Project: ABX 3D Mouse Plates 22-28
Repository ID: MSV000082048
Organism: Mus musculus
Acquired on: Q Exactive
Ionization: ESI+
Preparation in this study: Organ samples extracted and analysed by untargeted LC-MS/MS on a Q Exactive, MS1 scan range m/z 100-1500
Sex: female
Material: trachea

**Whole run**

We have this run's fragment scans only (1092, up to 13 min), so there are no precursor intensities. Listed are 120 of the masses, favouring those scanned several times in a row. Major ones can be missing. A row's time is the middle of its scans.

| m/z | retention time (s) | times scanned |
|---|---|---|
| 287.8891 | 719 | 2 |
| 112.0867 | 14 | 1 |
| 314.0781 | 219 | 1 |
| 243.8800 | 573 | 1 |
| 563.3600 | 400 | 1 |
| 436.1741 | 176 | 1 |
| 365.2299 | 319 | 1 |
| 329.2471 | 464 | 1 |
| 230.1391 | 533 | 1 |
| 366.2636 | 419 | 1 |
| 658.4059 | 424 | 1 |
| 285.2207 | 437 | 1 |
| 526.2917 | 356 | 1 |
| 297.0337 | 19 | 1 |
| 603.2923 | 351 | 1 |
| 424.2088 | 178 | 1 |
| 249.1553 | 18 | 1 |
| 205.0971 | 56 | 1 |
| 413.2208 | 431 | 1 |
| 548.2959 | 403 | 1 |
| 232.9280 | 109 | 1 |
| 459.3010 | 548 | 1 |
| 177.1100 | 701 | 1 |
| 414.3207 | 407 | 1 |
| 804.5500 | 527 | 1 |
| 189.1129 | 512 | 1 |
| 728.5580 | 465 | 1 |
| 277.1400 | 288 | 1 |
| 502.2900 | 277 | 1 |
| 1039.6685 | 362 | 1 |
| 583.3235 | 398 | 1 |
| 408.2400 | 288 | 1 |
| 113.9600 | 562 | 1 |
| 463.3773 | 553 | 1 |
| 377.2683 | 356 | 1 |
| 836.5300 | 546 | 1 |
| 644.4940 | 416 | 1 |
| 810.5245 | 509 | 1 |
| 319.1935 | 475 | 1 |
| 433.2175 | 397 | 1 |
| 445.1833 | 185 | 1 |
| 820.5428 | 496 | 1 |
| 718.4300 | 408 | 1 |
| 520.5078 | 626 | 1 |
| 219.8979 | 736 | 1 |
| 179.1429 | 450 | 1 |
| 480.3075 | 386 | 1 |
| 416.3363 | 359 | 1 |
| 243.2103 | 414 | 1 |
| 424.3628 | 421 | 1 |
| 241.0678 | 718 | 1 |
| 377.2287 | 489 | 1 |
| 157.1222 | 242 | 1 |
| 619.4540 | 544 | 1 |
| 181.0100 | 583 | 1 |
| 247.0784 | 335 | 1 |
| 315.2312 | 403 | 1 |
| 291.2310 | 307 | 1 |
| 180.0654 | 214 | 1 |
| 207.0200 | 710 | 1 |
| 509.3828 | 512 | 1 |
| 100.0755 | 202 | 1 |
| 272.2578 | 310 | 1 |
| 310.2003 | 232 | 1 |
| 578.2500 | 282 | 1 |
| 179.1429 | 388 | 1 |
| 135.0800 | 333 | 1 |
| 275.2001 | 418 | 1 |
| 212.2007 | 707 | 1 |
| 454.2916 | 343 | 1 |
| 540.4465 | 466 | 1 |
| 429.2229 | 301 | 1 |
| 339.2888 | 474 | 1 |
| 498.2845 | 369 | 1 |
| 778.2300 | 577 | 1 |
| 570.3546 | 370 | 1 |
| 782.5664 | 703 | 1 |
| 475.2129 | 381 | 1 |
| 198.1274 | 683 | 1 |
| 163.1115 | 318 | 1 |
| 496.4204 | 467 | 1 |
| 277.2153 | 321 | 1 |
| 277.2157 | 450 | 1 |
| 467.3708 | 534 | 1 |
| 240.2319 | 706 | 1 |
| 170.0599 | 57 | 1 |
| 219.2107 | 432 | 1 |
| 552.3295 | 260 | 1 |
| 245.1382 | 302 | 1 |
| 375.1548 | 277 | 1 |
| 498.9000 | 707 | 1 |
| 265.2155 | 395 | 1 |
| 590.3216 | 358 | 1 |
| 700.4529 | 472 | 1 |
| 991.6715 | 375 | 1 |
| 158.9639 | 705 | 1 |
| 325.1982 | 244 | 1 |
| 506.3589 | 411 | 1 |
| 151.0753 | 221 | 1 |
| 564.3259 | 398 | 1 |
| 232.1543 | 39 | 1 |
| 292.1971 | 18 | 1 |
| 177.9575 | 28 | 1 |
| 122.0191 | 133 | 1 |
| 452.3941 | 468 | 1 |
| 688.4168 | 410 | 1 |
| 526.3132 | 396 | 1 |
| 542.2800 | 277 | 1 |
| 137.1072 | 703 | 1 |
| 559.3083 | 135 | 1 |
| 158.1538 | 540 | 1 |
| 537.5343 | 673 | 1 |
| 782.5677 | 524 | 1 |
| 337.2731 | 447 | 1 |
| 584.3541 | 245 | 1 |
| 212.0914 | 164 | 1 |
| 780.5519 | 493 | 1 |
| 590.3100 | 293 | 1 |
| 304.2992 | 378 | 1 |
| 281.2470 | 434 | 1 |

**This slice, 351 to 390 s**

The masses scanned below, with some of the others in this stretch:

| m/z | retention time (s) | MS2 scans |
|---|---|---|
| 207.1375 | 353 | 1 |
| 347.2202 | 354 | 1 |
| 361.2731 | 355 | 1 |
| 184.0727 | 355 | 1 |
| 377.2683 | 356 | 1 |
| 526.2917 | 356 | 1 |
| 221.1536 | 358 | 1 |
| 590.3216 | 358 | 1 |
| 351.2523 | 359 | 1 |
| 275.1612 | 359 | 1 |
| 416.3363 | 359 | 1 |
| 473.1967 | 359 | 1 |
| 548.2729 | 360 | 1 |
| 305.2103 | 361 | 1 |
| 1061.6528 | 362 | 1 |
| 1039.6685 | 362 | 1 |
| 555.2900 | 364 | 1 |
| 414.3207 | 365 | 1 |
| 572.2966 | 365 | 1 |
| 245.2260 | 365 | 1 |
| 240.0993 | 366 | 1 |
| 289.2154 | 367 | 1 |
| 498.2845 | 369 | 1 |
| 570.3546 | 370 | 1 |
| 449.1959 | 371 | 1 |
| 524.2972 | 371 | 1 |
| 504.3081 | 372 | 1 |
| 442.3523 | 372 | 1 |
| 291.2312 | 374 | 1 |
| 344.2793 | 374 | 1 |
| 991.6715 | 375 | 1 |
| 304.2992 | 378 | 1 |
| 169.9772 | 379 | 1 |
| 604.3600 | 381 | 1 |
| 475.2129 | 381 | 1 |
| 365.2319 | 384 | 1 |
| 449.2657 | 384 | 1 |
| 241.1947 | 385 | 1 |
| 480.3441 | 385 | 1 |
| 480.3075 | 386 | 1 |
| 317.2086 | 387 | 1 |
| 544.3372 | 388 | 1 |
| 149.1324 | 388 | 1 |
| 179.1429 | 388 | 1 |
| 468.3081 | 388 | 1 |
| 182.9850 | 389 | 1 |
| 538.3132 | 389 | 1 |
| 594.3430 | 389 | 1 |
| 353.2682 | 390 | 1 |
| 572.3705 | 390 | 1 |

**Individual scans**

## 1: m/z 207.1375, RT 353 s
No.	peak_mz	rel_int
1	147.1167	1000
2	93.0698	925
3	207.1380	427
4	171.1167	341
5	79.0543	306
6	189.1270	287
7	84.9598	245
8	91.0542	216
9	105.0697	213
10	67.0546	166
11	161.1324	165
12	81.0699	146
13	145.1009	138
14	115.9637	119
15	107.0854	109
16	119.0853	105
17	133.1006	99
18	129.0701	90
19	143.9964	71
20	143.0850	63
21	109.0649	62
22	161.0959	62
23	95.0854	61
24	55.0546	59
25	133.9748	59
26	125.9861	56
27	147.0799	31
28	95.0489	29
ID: The ion is C13H19O2+.
Peaks:
  55.0546 C4H7+
  67.0546 C5H7+
  79.0543 C6H7+
  81.0699 C6H9+
  91.0542 C7H7+
  93.0698 C7H9+
  95.0854 C7H11+
  105.0697 C8H9+
  107.0854 C8H11+
  109.0649 C7H9O+
  119.0853 C9H11+
  129.0701 C10H9+
  133.1006 C10H13+
  143.0850 C11H11+
  145.1009 C11H13+
  147.1167 C11H15+
  161.0959 C11H13O+
  161.1324 C12H17+
  171.1167 C13H15+
  189.1270 C13H17O+
  207.1380 C13H19O2+ (precursor)

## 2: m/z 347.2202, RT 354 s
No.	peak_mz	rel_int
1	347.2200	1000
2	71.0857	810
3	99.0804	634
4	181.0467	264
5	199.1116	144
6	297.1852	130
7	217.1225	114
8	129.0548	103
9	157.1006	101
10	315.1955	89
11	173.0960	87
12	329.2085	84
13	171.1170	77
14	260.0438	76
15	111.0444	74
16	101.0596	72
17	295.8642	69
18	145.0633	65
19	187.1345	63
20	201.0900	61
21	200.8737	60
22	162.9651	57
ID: The ion is C21H31O4+.
Peaks:
  71.0857 C5H11+
  99.0804 C6H11O+
  101.0596 C5H9O2+
  111.0444 C6H7O2+
  129.0548 C6H9O3+
  157.1006 C12H13+
  171.1170 C13H15+
  173.0960 C12H13O+
  199.1116 C14H15O+
  201.0900 C13H13O2+
  217.1225 C14H17O2+
  297.1852 C20H25O2+
  315.1955 C20H27O3+
  347.2200 C21H31O4+ (precursor)

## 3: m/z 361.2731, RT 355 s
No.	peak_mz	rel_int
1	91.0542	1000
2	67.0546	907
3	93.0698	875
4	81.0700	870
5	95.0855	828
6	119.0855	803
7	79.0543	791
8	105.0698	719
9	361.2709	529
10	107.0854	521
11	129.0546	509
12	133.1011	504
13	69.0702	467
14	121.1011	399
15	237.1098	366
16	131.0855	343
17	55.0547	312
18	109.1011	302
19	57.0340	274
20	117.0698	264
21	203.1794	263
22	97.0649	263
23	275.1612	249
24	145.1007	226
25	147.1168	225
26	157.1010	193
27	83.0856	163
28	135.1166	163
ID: The ion is C23H37O3+.
Peaks:
  55.0547 C4H7+
  57.0340 C3H5O+
  67.0546 C5H7+
  69.0702 C5H9+
  79.0543 C6H7+
  81.0700 C6H9+
  83.0856 C6H11+
  91.0542 C7H7+
  93.0698 C7H9+
  95.0855 C7H11+
  97.0649 C6H9O+
  105.0698 C8H9+
  107.0854 C8H11+
  109.1011 C8H13+
  117.0698 C9H9+
  119.0855 C9H11+
  121.1011 C9H13+
  129.0546 C6H9O3+
  131.0855 C10H11+
  133.1011 C10H13+
  135.1166 C10H15+
  145.1007 C11H13+
  147.1168 C11H15+
  157.1010 C12H13+
  203.1794 C15H23+
  361.2709 C23H37O3+ (precursor)

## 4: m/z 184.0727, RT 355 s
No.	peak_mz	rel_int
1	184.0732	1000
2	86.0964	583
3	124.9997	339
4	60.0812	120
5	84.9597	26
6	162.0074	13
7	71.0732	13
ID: The ion is C5H15NO4P+. Possibly formed in the source.
Peaks:
  60.0812 C3H10N+
  86.0964 C5H12N+
  124.9997 C2H6O4P+
  184.0732 C5H15NO4P+ (precursor)

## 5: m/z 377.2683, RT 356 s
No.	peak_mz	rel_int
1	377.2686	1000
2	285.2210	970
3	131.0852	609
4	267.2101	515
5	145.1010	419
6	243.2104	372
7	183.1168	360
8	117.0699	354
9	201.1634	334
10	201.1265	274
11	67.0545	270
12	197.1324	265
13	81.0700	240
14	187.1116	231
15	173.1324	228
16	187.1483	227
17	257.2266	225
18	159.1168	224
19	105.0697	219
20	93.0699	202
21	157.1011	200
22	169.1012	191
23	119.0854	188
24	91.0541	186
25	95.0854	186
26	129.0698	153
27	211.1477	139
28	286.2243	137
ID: The ion is C23H37O4+.
Peaks:
  67.0545 C5H7+
  81.0700 C6H9+
  91.0541 C7H7+
  93.0699 C7H9+
  95.0854 C7H11+
  105.0697 C8H9+
  117.0699 C9H9+
  119.0854 C9H11+
  129.0698 C10H9+
  131.0852 C10H11+
  145.1010 C11H13+
  157.1011 C12H13+
  159.1168 C12H15+
  169.1012 C13H13+
  173.1324 C13H17+
  183.1168 C14H15+
  187.1116 C13H15O+
  187.1483 C14H19+
  197.1324 C15H17+
  201.1265 C14H17O+
  201.1634 C15H21+
  243.2104 C18H27+
  257.2266 C19H29+
  267.2101 C20H27+
  285.2210 C20H29O+
  377.2686 C23H37O4+ (precursor)

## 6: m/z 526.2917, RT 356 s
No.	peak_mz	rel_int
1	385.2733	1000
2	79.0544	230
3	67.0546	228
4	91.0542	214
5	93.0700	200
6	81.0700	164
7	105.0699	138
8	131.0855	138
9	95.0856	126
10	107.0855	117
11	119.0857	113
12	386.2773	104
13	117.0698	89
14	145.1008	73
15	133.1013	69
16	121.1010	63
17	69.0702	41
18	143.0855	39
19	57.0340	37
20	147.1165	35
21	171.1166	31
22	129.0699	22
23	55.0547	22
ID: Level 3: LPE 22:6 | C27H44NO7P | [M+H]+.
Peaks:
  67.0546 C5H7+
  69.0702 C5H9+
  79.0544 C6H7+
  81.0700 C6H9+
  91.0542 C7H7+
  93.0700 C7H9+
  95.0856 C7H11+
  105.0699 C8H9+
  107.0855 C8H11+
  117.0698 C9H9+
  119.0857 C9H11+
  121.1010 C9H13+
  131.0855 C10H11+
  133.1013 C10H13+
  145.1008 C11H13+
  385.2733 C25H37O3+

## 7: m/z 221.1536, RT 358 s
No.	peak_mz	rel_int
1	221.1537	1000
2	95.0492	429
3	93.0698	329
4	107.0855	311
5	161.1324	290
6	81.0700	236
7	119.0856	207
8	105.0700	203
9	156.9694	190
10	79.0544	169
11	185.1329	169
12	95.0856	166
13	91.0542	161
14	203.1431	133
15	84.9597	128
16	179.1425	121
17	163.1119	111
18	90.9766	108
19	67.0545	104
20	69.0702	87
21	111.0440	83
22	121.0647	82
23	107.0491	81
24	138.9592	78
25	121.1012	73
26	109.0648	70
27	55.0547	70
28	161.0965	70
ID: The ion is C14H21O2+.
Peaks:
  55.0547 C4H7+
  67.0545 C5H7+
  69.0702 C5H9+
  79.0544 C6H7+
  81.0700 C6H9+
  91.0542 C7H7+
  93.0698 C7H9+
  95.0492 C6H7O+
  95.0856 C7H11+
  105.0700 C8H9+
  107.0491 C7H7O+
  107.0855 C8H11+
  109.0648 C7H9O+
  111.0440 C6H7O2+
  119.0856 C9H11+
  121.0647 C8H9O+
  121.1012 C9H13+
  161.0965 C11H13O+
  161.1324 C12H17+
  163.1119 C11H15O+
  179.1425 C12H19O+
  185.1329 C14H17+
  203.1431 C14H19O+
  221.1537 C14H21O2+ (precursor)

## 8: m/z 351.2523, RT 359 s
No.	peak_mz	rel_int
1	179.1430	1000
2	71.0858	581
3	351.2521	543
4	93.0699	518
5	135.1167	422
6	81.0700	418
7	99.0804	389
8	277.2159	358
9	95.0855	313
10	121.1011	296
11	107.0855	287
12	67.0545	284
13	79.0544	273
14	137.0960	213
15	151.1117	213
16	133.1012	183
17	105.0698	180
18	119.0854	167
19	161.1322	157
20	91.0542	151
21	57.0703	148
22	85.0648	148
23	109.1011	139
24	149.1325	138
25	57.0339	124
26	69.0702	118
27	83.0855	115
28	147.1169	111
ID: The ion is C21H35O4+.
Peaks:
  57.0339 C3H5O+
  57.0703 C4H9+
  67.0545 C5H7+
  69.0702 C5H9+
  71.0858 C5H11+
  79.0544 C6H7+
  81.0700 C6H9+
  83.0855 C6H11+
  85.0648 C5H9O+
  91.0542 C7H7+
  93.0699 C7H9+
  95.0855 C7H11+
  99.0804 C6H11O+
  105.0698 C8H9+
  107.0855 C8H11+
  109.1011 C8H13+
  119.0854 C9H11+
  121.1011 C9H13+
  133.1012 C10H13+
  135.1167 C10H15+
  137.0960 C9H13O+
  147.1169 C11H15+
  149.1325 C11H17+
  151.1117 C10H15O+
  161.1322 C12H17+
  179.1430 C12H19O+
  277.2159 C18H29O2+
  351.2521 C21H35O4+ (precursor)

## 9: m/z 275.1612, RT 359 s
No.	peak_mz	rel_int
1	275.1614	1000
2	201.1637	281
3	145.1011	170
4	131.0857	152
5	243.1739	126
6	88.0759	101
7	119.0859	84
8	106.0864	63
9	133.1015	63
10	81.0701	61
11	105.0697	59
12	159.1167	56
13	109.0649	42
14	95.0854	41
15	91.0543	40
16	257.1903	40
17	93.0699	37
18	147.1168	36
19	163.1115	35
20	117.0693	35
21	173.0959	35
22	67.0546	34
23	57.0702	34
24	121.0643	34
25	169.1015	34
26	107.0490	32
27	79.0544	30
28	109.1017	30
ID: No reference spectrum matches. Formula: undetermined. Low-mass fragments fit 163.1115 C11H15O+, 147.1168 C11H15+, 133.1015 C10H13+, 119.0859 C9H11+, 109.1017 C8H13+, 109.0649 C7H9O+, 107.0490 C7H7O+, 106.0864 C4H12NO2+, 105.0697 C8H9+, 95.0854 C7H11+, 93.0699 C7H9+, 91.0543 C7H7+, 88.0759 C4H10NO+, 81.0701 C6H9+, 79.0544 C6H7+, 67.0546 C5H7+, 57.0702 C4H9+.

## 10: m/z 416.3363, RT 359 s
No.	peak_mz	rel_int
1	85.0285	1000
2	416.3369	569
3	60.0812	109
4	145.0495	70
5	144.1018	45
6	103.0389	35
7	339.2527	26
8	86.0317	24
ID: Level 3: CAR 16:0;O | C23H45NO5 | [M+H]+.
Peaks:
  60.0812 C3H10N+
  85.0285 C4H5O2+
  144.1018 C7H14NO2+
  145.0495 C6H9O4+
  416.3369 C23H46NO5+ (precursor)

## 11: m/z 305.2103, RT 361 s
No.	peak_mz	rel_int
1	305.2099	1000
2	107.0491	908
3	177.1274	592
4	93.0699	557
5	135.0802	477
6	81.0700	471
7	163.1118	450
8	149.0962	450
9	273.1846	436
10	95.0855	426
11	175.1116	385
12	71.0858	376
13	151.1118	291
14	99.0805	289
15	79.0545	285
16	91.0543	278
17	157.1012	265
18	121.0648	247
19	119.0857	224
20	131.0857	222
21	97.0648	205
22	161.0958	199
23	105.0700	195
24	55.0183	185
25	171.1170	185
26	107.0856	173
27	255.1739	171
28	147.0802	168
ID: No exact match. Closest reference: FA 18:3;O2 ([M+H-H2O]+ 293.2111), shifted by +12.0000 (+C). 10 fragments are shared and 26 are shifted. Ion formula C19H29O3+. Treat the relationship as a lead only.
Peaks:
  55.0183 C3H3O+
  71.0858 C5H11+
  79.0545 C6H7+
  81.0700 C6H9+
  91.0543 C7H7+
  93.0699 C7H9+
  95.0855 C7H11+
  97.0648 C6H9O+
  99.0805 C6H11O+
  105.0700 C8H9+
  107.0491 C7H7O+
  107.0856 C8H11+
  119.0857 C9H11+
  121.0648 C8H9O+
  131.0857 C10H11+
  135.0802 C9H11O+
  147.0802 C10H11O+
  149.0962 C10H13O+
  157.1012 C12H13+
  161.0958 C11H13O+
  163.1118 C11H15O+
  171.1170 C13H15+
  175.1116 C12H15O+
  177.1274 C12H17O+
  305.2099 C19H29O3+ (precursor)

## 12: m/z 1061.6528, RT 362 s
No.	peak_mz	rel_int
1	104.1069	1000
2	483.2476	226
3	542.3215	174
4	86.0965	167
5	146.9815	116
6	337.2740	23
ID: The ion is C52H100N2NaO14P2+. Likely class: Glycerophospholipids.
Peaks:
  86.0965 C5H12N+
  104.1069 C5H14NO+
  146.9815 C2H5NaO4P+

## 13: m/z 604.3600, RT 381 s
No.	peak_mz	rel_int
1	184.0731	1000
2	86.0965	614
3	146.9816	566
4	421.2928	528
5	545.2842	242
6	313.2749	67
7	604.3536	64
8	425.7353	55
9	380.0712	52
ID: Ion formula probably C28H56NNaO9P+. Likely class: Glycerophospholipids.
Peaks:
  86.0965 C5H12N+
  146.9816 C2H5NaO4P+
  421.2928 C23H42NaO5+
  545.2842 C25H47NaO9P+
  604.3536 C28H56NNaO9P+ (precursor)

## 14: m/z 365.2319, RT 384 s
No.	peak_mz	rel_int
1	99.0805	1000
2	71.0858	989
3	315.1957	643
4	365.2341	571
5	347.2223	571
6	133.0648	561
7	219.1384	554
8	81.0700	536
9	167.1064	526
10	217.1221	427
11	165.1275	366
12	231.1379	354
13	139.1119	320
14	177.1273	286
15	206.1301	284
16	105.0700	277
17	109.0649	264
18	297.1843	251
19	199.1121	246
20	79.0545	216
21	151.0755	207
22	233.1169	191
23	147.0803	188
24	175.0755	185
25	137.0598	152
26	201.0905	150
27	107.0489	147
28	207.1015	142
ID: The ion is C21H33O5+.
Peaks:
  71.0858 C5H11+
  79.0545 C6H7+
  81.0700 C6H9+
  99.0805 C6H11O+
  105.0700 C8H9+
  107.0489 C7H7O+
  109.0649 C7H9O+
  133.0648 C9H9O+
  137.0598 C8H9O2+
  139.1119 C9H15O+
  147.0803 C10H11O+
  151.0755 C9H11O2+
  165.1275 C11H17O+
  167.1064 C10H15O2+
  175.0755 C11H11O2+
  177.1273 C12H17O+
  199.1121 C14H15O+
  206.1301 C13H18O2+•
  207.1015 C12H15O3+
  217.1221 C14H17O2+
  219.1384 C14H19O2+
  231.1379 C15H19O2+
  233.1169 C14H17O3+
  297.1843 C20H25O2+
  315.1957 C20H27O3+
  347.2223 C21H31O4+
  365.2341 C21H33O5+ (precursor)

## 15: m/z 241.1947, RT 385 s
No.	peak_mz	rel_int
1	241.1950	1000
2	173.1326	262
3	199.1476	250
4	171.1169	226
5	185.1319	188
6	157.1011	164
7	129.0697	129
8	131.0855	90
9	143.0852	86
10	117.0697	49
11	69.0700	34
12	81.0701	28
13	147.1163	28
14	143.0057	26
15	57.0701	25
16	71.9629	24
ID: The ion is C18H25+.
Peaks:
  57.0701 C4H9+
  69.0700 C5H9+
  81.0701 C6H9+
  117.0697 C9H9+
  129.0697 C10H9+
  131.0855 C10H11+
  143.0852 C11H11+
  147.1163 C11H15+
  157.1011 C12H13+
  171.1169 C13H15+
  173.1326 C13H17+
  185.1319 C14H17+
  199.1476 C15H19+
  241.1950 C18H25+ (precursor)

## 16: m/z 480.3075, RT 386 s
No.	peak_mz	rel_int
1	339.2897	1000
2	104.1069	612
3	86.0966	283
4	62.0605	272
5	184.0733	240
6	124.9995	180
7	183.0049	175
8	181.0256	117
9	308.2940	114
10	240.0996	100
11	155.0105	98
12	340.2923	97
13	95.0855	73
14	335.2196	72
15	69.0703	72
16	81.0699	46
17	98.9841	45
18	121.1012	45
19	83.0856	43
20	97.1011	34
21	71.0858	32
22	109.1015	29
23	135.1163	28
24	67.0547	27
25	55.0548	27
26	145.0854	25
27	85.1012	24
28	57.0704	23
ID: The ion is C23H47NO7P+. Likely class: Glycerophospholipids.
Peaks:
  62.0605 C2H8NO+
  69.0703 C5H9+
  81.0699 C6H9+
  83.0856 C6H11+
  86.0966 C5H12N+
  95.0855 C7H11+
  98.9841 H4O4P+
  104.1069 C5H14NO+
  121.1012 C9H13+
  124.9995 C2H6O4P+
  155.0105 C3H8O5P+
  181.0256 C5H10O5P+
  183.0049 C4H8O6P+
  184.0733 C5H15NO4P+
  240.0996 C8H19NO5P+
  308.2940 C20H38NO+
  339.2897 C21H39O3+

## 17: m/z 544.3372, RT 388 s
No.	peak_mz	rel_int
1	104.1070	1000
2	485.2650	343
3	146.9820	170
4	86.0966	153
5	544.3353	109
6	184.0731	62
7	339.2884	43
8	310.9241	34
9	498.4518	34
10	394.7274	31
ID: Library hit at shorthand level: LPC 18:1 | C26H52NO7P | [M+Na]+. Compound class: lysophosphatidylcholine.
Peaks:
  86.0966 C5H12N+
  104.1070 C5H14NO+
  146.9820 C2H5NaO4P+
  339.2884 C21H39O3+
  485.2650 C23H43NaO7P+
  544.3353 C26H52NNaO7P+ (precursor)

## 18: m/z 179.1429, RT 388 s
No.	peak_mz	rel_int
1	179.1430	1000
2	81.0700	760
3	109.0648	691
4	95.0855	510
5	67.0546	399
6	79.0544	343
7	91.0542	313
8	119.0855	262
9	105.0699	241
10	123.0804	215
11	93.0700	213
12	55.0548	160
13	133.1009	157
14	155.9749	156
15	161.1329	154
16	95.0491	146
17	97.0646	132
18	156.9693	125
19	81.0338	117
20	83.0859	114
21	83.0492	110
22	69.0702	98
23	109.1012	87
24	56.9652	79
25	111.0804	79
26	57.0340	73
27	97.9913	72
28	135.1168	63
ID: The ion is C12H19O+.
Peaks:
  55.0548 C4H7+
  57.0340 C3H5O+
  67.0546 C5H7+
  69.0702 C5H9+
  79.0544 C6H7+
  81.0338 C5H5O+
  81.0700 C6H9+
  83.0492 C5H7O+
  83.0859 C6H11+
  91.0542 C7H7+
  93.0700 C7H9+
  95.0491 C6H7O+
  95.0855 C7H11+
  97.0646 C6H9O+
  105.0699 C8H9+
  109.0648 C7H9O+
  109.1012 C8H13+
  111.0804 C7H11O+
  119.0855 C9H11+
  123.0804 C8H11O+
  133.1009 C10H13+
  135.1168 C10H15+
  161.1329 C12H17+
  179.1430 C12H19O+ (precursor)

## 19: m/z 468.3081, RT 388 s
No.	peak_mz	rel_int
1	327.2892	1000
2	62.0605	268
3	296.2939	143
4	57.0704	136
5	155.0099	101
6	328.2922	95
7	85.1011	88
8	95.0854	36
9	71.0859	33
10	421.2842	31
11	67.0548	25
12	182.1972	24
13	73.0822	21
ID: lysophosphatidylethanolamine; LPE 17:0; C22H46NO7P; [M+H]+.
Peaks:
  57.0704 C4H9+
  62.0605 C2H8NO+
  85.1011 C6H13+
  155.0099 C3H8O5P+
  296.2939 C19H38NO+
  327.2892 C20H39O3+

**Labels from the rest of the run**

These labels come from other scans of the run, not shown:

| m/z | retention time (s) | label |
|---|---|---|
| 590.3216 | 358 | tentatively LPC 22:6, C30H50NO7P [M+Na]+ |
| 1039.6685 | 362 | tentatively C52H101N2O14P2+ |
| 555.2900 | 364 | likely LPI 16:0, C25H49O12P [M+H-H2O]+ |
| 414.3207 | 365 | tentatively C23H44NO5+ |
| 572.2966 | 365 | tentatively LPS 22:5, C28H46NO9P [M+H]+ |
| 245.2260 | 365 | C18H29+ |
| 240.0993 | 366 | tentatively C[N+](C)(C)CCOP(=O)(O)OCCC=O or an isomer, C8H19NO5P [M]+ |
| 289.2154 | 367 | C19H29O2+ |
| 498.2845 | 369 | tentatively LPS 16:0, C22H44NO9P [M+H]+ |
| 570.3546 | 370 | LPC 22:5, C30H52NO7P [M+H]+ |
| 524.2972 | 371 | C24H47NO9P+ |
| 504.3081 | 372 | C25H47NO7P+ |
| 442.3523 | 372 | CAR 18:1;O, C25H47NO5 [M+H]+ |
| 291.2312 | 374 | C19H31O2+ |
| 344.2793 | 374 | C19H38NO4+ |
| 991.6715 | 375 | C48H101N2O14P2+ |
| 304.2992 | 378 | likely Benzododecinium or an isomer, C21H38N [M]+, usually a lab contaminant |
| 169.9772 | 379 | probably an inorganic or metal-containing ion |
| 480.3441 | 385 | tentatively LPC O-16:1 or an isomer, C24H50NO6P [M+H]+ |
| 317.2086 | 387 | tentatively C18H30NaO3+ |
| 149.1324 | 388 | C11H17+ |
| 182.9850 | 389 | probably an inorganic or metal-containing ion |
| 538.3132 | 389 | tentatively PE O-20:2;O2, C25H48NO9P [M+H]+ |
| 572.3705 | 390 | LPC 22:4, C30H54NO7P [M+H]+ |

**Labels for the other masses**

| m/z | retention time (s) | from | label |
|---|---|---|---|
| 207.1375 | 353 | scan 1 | C13H19O2+ |
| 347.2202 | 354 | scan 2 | C21H31O4+ |
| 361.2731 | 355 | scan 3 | C23H37O3+ |
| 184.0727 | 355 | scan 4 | C5H15NO4P+ |
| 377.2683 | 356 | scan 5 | C23H37O4+ |
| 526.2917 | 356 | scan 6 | LPE 22:6, C27H44NO7P [M+H]+ |
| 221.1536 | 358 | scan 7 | C14H21O2+ |
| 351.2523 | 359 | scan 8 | C21H35O4+ |
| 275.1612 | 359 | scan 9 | not assigned |
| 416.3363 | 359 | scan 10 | CAR 16:0;O, C23H45NO5 [M+H]+ |
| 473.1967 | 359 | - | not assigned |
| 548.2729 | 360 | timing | probably [M+Na]+ of the molecule that gives 526.2917 (LPE 22:6) |
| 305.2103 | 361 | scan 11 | C19H29O3+ |
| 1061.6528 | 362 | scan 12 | C52H100N2NaO14P2+ |
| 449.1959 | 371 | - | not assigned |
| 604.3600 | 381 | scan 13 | tentatively C28H56NNaO9P+ |
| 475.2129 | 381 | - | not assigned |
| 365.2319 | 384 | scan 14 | C21H33O5+ |
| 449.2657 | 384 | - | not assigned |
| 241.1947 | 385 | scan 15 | C18H25+ |
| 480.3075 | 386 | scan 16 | C23H47NO7P+ |
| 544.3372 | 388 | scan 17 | putatively LPC 18:1, C26H52NO7P [M+Na]+ |
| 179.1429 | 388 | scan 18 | C12H19O+ |
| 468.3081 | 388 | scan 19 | LPE 17:0, C22H46NO7P [M+H]+ |
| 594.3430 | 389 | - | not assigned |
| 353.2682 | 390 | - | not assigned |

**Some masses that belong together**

- At 356 s, 2 masses probably come from one molecule, LPE 22:6 (C27H44NO7P): 526.2917 [M+H]+ and 548.2729 [M+Na]+.